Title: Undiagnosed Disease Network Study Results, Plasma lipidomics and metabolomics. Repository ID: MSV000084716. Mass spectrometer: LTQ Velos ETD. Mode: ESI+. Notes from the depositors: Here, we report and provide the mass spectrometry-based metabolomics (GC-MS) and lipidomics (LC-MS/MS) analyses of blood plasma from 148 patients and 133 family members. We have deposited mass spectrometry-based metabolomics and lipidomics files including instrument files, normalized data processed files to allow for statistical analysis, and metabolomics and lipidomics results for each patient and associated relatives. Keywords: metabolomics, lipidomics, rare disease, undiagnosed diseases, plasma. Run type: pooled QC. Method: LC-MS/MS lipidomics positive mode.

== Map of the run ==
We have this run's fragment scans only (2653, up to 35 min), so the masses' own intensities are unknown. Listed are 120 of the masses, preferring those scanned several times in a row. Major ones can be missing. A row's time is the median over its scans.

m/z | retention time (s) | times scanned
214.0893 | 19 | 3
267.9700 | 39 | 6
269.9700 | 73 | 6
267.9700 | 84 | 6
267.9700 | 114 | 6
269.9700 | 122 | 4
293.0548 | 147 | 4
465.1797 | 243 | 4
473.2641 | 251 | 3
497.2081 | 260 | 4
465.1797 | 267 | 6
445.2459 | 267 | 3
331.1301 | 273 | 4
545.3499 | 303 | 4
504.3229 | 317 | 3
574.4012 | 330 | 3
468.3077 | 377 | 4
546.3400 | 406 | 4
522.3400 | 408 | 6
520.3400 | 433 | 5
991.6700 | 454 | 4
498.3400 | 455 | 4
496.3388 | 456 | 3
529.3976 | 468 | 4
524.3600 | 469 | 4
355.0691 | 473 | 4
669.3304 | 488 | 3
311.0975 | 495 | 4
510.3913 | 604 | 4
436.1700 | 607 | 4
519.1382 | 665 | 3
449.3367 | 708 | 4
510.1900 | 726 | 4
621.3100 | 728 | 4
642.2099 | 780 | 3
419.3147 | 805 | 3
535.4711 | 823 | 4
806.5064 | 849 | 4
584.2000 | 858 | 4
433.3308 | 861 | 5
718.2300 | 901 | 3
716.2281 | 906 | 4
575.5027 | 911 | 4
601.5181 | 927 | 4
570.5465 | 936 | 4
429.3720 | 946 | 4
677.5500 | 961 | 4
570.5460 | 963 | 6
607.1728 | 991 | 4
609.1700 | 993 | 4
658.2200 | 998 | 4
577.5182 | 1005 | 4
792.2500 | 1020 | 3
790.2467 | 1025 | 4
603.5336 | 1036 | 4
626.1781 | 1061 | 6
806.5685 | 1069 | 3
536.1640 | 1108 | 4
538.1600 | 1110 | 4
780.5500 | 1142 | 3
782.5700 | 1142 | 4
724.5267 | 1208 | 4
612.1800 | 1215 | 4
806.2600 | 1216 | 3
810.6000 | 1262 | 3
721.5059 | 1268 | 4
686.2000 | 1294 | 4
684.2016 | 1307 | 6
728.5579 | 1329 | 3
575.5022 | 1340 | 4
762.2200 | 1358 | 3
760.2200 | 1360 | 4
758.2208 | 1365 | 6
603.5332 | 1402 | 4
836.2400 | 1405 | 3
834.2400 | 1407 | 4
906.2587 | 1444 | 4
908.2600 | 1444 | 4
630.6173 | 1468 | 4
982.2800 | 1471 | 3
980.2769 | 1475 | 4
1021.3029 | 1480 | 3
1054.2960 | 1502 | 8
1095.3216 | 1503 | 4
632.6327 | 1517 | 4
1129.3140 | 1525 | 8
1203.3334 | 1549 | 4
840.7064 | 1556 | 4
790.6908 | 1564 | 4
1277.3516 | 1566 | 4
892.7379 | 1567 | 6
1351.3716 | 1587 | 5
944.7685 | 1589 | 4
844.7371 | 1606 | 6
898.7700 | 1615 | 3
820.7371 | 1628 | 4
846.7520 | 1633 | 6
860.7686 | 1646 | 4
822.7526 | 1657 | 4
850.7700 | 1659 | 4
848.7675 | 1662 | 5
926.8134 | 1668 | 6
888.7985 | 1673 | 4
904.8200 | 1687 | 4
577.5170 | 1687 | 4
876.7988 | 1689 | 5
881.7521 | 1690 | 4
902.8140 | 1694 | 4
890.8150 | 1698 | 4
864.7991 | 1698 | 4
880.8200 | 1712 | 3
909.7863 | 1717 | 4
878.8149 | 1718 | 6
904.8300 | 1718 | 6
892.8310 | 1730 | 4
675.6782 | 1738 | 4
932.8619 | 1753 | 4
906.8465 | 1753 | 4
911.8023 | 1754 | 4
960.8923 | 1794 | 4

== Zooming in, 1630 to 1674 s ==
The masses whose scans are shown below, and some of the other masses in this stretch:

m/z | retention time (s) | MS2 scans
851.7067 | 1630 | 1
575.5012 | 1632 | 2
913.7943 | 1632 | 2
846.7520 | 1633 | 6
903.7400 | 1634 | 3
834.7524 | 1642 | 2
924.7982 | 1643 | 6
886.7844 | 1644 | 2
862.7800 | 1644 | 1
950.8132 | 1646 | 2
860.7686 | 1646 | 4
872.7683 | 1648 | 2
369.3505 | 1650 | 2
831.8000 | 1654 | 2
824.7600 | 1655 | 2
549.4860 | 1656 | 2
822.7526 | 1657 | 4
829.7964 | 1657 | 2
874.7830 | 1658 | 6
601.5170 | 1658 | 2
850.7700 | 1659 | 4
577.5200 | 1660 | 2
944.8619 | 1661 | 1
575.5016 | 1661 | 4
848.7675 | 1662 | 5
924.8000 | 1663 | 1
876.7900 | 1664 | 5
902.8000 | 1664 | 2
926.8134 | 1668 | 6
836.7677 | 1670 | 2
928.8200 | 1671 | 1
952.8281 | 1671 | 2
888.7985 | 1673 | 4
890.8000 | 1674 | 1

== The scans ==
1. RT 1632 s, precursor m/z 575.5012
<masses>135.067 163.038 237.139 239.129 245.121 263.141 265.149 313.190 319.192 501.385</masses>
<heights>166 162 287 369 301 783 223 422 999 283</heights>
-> The ion is C37H67O4+. A better scan would help confirm this. Much of the strong signal is not assigned to this ion.

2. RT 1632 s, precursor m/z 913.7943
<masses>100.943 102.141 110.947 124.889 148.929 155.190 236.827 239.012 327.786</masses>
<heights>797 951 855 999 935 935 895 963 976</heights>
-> Ion formula probably C57H105N2O6+. Another ion of the same compound would help confirm this.

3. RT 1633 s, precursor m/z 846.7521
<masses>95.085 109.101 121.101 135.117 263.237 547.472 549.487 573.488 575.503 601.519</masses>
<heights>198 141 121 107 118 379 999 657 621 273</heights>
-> Peaks explained: 575.503 C37H67O4+, 573.488 C37H65O4+, 549.487 C35H65O4+, 547.472 C35H63O4+. triacylglycerol; TG 50:3; C53H96O6; [M+NH4]+.

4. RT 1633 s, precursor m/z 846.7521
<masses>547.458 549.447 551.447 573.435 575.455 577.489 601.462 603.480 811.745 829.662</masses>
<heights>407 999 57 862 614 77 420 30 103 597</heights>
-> The ion is C53H100NO6+. A better scan would help confirm this.

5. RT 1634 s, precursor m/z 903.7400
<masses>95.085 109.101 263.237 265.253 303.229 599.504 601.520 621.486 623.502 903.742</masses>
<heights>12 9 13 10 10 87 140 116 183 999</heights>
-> Assigned product ions: 601.520 C39H69O4+, 599.504 C39H67O4+, 303.229 C18H32NaO2+, 265.253 C18H33O+, 263.237 C18H31O+, 95.085 C7H11+. Ion C57H100NaO6+, likely [M+Na]+ of C57H100O6; structure open. Estimated probability 0.95.

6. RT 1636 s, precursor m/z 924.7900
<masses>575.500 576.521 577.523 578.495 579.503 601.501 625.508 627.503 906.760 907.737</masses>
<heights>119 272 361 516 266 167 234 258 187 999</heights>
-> Ion formula probably C59H104NO6+. The selected precursor is its M+2 isotope peak. Estimated probability 0.84.

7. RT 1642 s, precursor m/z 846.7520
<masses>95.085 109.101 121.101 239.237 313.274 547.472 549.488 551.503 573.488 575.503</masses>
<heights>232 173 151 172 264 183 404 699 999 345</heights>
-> Fragments: 575.503 C37H67O4+, 573.488 C37H65O4+, 551.503 C35H67O4+, 549.488 C35H65O4+. Lipid: TG 50:3 (C53H96O6, [M+NH4]+).

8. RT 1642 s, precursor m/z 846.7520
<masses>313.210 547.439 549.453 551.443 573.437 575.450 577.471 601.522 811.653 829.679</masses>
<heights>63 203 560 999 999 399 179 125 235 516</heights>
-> The ion is C53H100NO6+. A better scan would help confirm this. Much of the strong signal is not assigned to this ion.

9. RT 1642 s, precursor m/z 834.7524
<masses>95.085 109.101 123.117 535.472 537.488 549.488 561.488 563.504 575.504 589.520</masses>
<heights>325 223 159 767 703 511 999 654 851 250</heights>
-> triacylglycerol; TG 49:2; C52H96O6; [M+NH4]+.

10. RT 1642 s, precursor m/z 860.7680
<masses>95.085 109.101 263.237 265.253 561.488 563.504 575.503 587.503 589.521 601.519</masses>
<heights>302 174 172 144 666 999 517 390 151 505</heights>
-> Fragment formulas: 601.519 C39H69O4+, 587.503 C38H67O4+, 575.503 C37H67O4+, 563.504 C36H67O4+, 561.488 C36H65O4+, 95.085 C7H11+. Lipid: TG 51:3 (C54H98O6, [M+NH4]+).

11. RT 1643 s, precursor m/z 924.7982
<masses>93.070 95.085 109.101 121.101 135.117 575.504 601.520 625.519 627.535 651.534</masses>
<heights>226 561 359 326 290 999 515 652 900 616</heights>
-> Assigned product ions: 651.534 C43H71O4+, 627.535 C41H71O4+, 625.519 C41H69O4+, 601.520 C39H69O4+, 575.504 C37H67O4+, 95.085 C7H11+. Level 3: TG 56:6 | C59H102O6 | [M+NH4]+.

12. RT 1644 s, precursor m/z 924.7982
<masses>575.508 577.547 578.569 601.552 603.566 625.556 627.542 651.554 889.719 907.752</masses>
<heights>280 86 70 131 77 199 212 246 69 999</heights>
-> Fragments: 651.554 C40H75O6+, 625.556 C42H73O3+. The ion is C59H106NO6+.

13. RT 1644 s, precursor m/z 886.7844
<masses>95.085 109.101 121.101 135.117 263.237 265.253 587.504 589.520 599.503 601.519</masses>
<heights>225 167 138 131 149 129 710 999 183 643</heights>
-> Peaks explained: 601.519 C39H69O4+, 589.520 C38H69O4+, 587.504 C38H67O4+, 95.085 C7H11+. Level 3: TG 53:4 | C56H100O6 | [M+NH4]+.

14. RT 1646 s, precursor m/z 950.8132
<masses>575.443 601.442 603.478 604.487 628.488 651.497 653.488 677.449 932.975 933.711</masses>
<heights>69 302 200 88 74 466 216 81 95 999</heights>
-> Ion formula probably C61H108NO6+. Much of the strong signal is not assigned to this ion.

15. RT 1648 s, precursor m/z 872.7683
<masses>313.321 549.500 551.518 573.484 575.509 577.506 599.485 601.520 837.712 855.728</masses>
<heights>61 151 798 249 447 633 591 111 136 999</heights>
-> Peaks explained: 601.520 C39H69O4+, 551.518 C39H67O+. The ion is C55H102NO6+.

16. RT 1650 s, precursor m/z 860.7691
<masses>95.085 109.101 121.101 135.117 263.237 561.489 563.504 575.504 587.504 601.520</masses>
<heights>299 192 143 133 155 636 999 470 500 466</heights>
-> Fragments: 563.504 C36H67O4+, 561.489 C36H65O4+. Lipid: TG 51:3 (C54H98O6, [M+NH4]+).

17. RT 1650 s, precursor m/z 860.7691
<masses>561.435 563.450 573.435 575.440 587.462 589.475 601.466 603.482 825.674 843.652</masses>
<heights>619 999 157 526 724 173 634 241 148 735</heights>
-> Ion formula probably C54H102NO6+. Much of the strong signal is not assigned to this ion.

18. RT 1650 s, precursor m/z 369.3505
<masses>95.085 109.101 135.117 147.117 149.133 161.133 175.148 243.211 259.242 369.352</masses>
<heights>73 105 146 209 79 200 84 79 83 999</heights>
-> Fragments: 161.133 C12H17+, 147.117 C11H15+, 135.117 C10H15+, 109.101 C8H13+. The ion is C27H45+. Estimated probability 1.00. Likely class: Steroids and steroid derivatives.

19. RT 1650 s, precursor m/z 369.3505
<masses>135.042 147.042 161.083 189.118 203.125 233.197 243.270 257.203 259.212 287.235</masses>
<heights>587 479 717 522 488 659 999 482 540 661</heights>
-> The ion is C27H45+. A better scan would help confirm this. Much of the strong signal is not assigned to this ion.

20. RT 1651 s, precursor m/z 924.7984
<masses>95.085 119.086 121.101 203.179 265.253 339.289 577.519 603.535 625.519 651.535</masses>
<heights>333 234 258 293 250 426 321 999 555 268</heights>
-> Peaks explained: 625.519 C41H69O4+, 603.535 C39H71O4+, 577.519 C37H69O4+, 339.289 C21H39O3+, 203.179 C15H23+, 95.085 C7H11+. Lipid: TG 56:6 (C59H102O6, [M+NH4]+).

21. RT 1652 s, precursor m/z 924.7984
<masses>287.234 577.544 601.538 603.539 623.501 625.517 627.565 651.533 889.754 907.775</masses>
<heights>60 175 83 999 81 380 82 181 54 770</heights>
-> Losses from the precursor: NH3 to 907.775. The ion is C59H106NO6+. A better scan would help confirm this. Estimated probability 0.97.

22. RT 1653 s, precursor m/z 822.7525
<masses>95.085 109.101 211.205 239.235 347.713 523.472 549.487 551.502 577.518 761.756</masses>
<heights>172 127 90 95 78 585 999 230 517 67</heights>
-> Peaks explained: 577.518 C37H69O4+, 549.487 C35H65O4+, 523.472 C33H63O4+. triacylglycerol; TG 48:1; C51H96O6; [M+NH4]+.

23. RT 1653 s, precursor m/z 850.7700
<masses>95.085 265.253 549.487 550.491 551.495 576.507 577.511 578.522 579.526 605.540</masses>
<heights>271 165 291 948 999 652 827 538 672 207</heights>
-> Fragments with one fitting formula: 95.085 C7H11+.

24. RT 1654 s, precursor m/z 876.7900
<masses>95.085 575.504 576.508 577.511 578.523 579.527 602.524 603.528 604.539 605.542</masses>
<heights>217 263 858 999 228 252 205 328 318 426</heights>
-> Ion formula probably C55H104NO6+. The selected precursor is its M+2 isotope peak.

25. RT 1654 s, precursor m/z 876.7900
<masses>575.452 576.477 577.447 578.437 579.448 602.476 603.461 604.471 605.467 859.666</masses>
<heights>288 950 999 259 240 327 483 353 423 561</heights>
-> Ion formula probably C55H104NO6+. The selected precursor is its M+2 isotope peak. Estimated probability 0.57.

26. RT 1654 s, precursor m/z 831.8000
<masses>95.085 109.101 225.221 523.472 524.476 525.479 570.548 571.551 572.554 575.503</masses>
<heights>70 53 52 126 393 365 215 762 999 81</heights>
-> Fragments with one fitting formula: 109.101 C8H13+, 95.085 C7H11+.

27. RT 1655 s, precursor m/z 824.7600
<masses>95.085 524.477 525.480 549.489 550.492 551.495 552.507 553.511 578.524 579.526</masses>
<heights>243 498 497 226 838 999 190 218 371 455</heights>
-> Ion formula probably C51H100NO6+. The selected precursor is its M+2 isotope peak.

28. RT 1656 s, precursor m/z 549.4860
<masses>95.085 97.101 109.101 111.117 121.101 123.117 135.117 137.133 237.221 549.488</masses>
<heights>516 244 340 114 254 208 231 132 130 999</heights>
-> Fragments: 121.101 C9H13+, 109.101 C8H13+, 95.085 C7H11+. The ion is C35H65O4+. Estimated probability 0.99.

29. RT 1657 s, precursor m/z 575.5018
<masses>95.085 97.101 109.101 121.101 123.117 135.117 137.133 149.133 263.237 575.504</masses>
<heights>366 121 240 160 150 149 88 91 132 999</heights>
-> The ion is C37H67O4+. Estimated probability 0.99. Likely class: Glycerolipids.

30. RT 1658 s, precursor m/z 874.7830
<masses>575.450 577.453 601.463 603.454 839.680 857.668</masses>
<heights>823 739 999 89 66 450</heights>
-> The ion is C55H104NO6+. A better scan would help confirm this. Much of the strong signal is not assigned to this ion.

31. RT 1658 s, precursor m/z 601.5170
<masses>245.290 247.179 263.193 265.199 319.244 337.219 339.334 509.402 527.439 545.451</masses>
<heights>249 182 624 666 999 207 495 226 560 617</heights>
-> Ion formula probably C39H69O4+. A better scan would help confirm this. Much of the strong signal is not assigned to this ion.

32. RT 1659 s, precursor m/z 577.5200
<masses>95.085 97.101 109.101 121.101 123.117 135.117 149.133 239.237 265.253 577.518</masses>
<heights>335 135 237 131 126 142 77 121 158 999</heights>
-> The ion is C37H69O4+. Estimated probability 1.00. Likely class: Glycerolipids.

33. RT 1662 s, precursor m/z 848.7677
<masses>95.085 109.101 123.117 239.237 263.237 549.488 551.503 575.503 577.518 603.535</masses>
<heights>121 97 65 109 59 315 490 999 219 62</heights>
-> Assigned product ions: 575.503 C37H67O4+, 551.503 C35H67O4+. Level 3: TG 50:2 | C53H98O6 | [M+NH4]+.

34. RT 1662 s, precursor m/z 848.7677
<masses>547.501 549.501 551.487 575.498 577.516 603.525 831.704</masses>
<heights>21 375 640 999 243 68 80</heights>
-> The ion is C53H102NO6+. A better scan would help confirm this.

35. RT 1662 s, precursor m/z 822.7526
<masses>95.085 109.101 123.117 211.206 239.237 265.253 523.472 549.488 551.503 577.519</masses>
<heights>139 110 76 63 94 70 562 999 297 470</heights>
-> Assigned product ions: 577.519 C37H69O4+, 549.488 C35H65O4+, 523.472 C33H63O4+. triacylglycerol; TG 48:1; C51H96O6; [M+NH4]+.

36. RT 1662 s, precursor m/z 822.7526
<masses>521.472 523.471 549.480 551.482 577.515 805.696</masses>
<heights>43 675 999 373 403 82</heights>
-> The ion is C51H100NO6+. A better scan would help confirm this.

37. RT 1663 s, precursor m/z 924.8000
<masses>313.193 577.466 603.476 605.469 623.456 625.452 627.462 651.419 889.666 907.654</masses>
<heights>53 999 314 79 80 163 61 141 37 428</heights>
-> Ion formula probably C59H106NO6+. Much of the strong signal is not assigned to this ion.

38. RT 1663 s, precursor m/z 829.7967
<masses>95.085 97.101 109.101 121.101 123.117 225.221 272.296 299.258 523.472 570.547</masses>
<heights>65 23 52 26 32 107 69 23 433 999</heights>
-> Fragments with one fitting formula: 109.101 C8H13+, 95.085 C7H11+.

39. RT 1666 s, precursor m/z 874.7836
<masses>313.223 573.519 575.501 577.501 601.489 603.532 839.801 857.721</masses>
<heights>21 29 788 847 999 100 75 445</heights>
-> Peaks explained: 603.532 C39H71O4+, 575.501 C37H67O4+. [M+NH4]+ of TG 52:3, C55H100O6 (rule-based lipid annotation).

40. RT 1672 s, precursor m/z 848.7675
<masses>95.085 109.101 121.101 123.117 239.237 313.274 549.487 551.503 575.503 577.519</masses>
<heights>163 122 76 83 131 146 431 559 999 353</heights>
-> Assigned product ions: 577.519 C37H69O4+, 575.503 C37H67O4+, 551.503 C35H67O4+, 549.487 C35H65O4+. Level 3: TG 50:2 | C53H98O6 | [M+NH4]+.

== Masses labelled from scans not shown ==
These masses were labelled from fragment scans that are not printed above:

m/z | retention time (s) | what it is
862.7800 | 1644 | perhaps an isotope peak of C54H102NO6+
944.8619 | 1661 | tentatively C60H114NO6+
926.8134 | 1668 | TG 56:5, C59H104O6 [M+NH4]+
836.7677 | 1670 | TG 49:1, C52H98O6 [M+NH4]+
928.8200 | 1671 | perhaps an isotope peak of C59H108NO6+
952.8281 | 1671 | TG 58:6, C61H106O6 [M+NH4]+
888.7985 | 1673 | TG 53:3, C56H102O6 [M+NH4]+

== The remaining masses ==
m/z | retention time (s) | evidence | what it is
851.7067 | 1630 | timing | probably [M+Na]+ of the molecule that gives 846.7520 (TG 50:3)
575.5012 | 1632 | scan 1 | probably C37H67O4+ (the spectrum may be mixed)
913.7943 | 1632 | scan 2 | tentatively C57H105N2O6+
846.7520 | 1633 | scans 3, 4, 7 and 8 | TG 50:3, C53H96O6 [M+NH4]+
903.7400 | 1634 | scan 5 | probably C57H100O6 [M+Na]+
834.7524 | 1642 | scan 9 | TG 49:2, C52H96O6 [M+NH4]+
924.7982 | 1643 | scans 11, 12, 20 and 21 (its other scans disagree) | TG 56:6, C59H102O6 [M+NH4]+
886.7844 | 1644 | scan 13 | TG 53:4, C56H100O6 [M+NH4]+
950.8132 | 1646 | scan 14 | tentatively C61H108NO6+ (the spectrum may be mixed)
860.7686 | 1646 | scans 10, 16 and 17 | TG 51:3, C54H98O6 [M+NH4]+
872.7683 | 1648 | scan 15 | probably C55H102NO6+
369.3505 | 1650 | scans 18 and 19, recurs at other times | C27H45+ (perhaps background, or a peak's tail)
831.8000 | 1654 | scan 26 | no label
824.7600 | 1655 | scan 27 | perhaps an isotope peak of C51H100NO6+
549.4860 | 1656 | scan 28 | C35H65O4+
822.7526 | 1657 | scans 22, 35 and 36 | TG 48:1, C51H96O6 [M+NH4]+
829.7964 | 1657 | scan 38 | no label
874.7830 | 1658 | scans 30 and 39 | TG 52:3, C55H100O6 [M+NH4]+
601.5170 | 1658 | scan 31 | tentatively C39H69O4+ (the spectrum may be mixed)
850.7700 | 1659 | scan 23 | no label
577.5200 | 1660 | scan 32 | C37H69O4+
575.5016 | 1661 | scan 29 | C37H67O4+
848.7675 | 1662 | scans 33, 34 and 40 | TG 50:2, C53H98O6 [M+NH4]+
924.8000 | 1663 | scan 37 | tentatively C59H106NO6+ (the spectrum may be mixed)
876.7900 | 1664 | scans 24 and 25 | perhaps an isotope peak of C55H104NO6+
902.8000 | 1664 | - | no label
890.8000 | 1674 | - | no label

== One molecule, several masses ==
- At 1633 s, 2 masses probably come from one molecule, TG 50:3 (C53H96O6): 846.7520 [M+NH4]+ and 851.7067 [M+Na]+.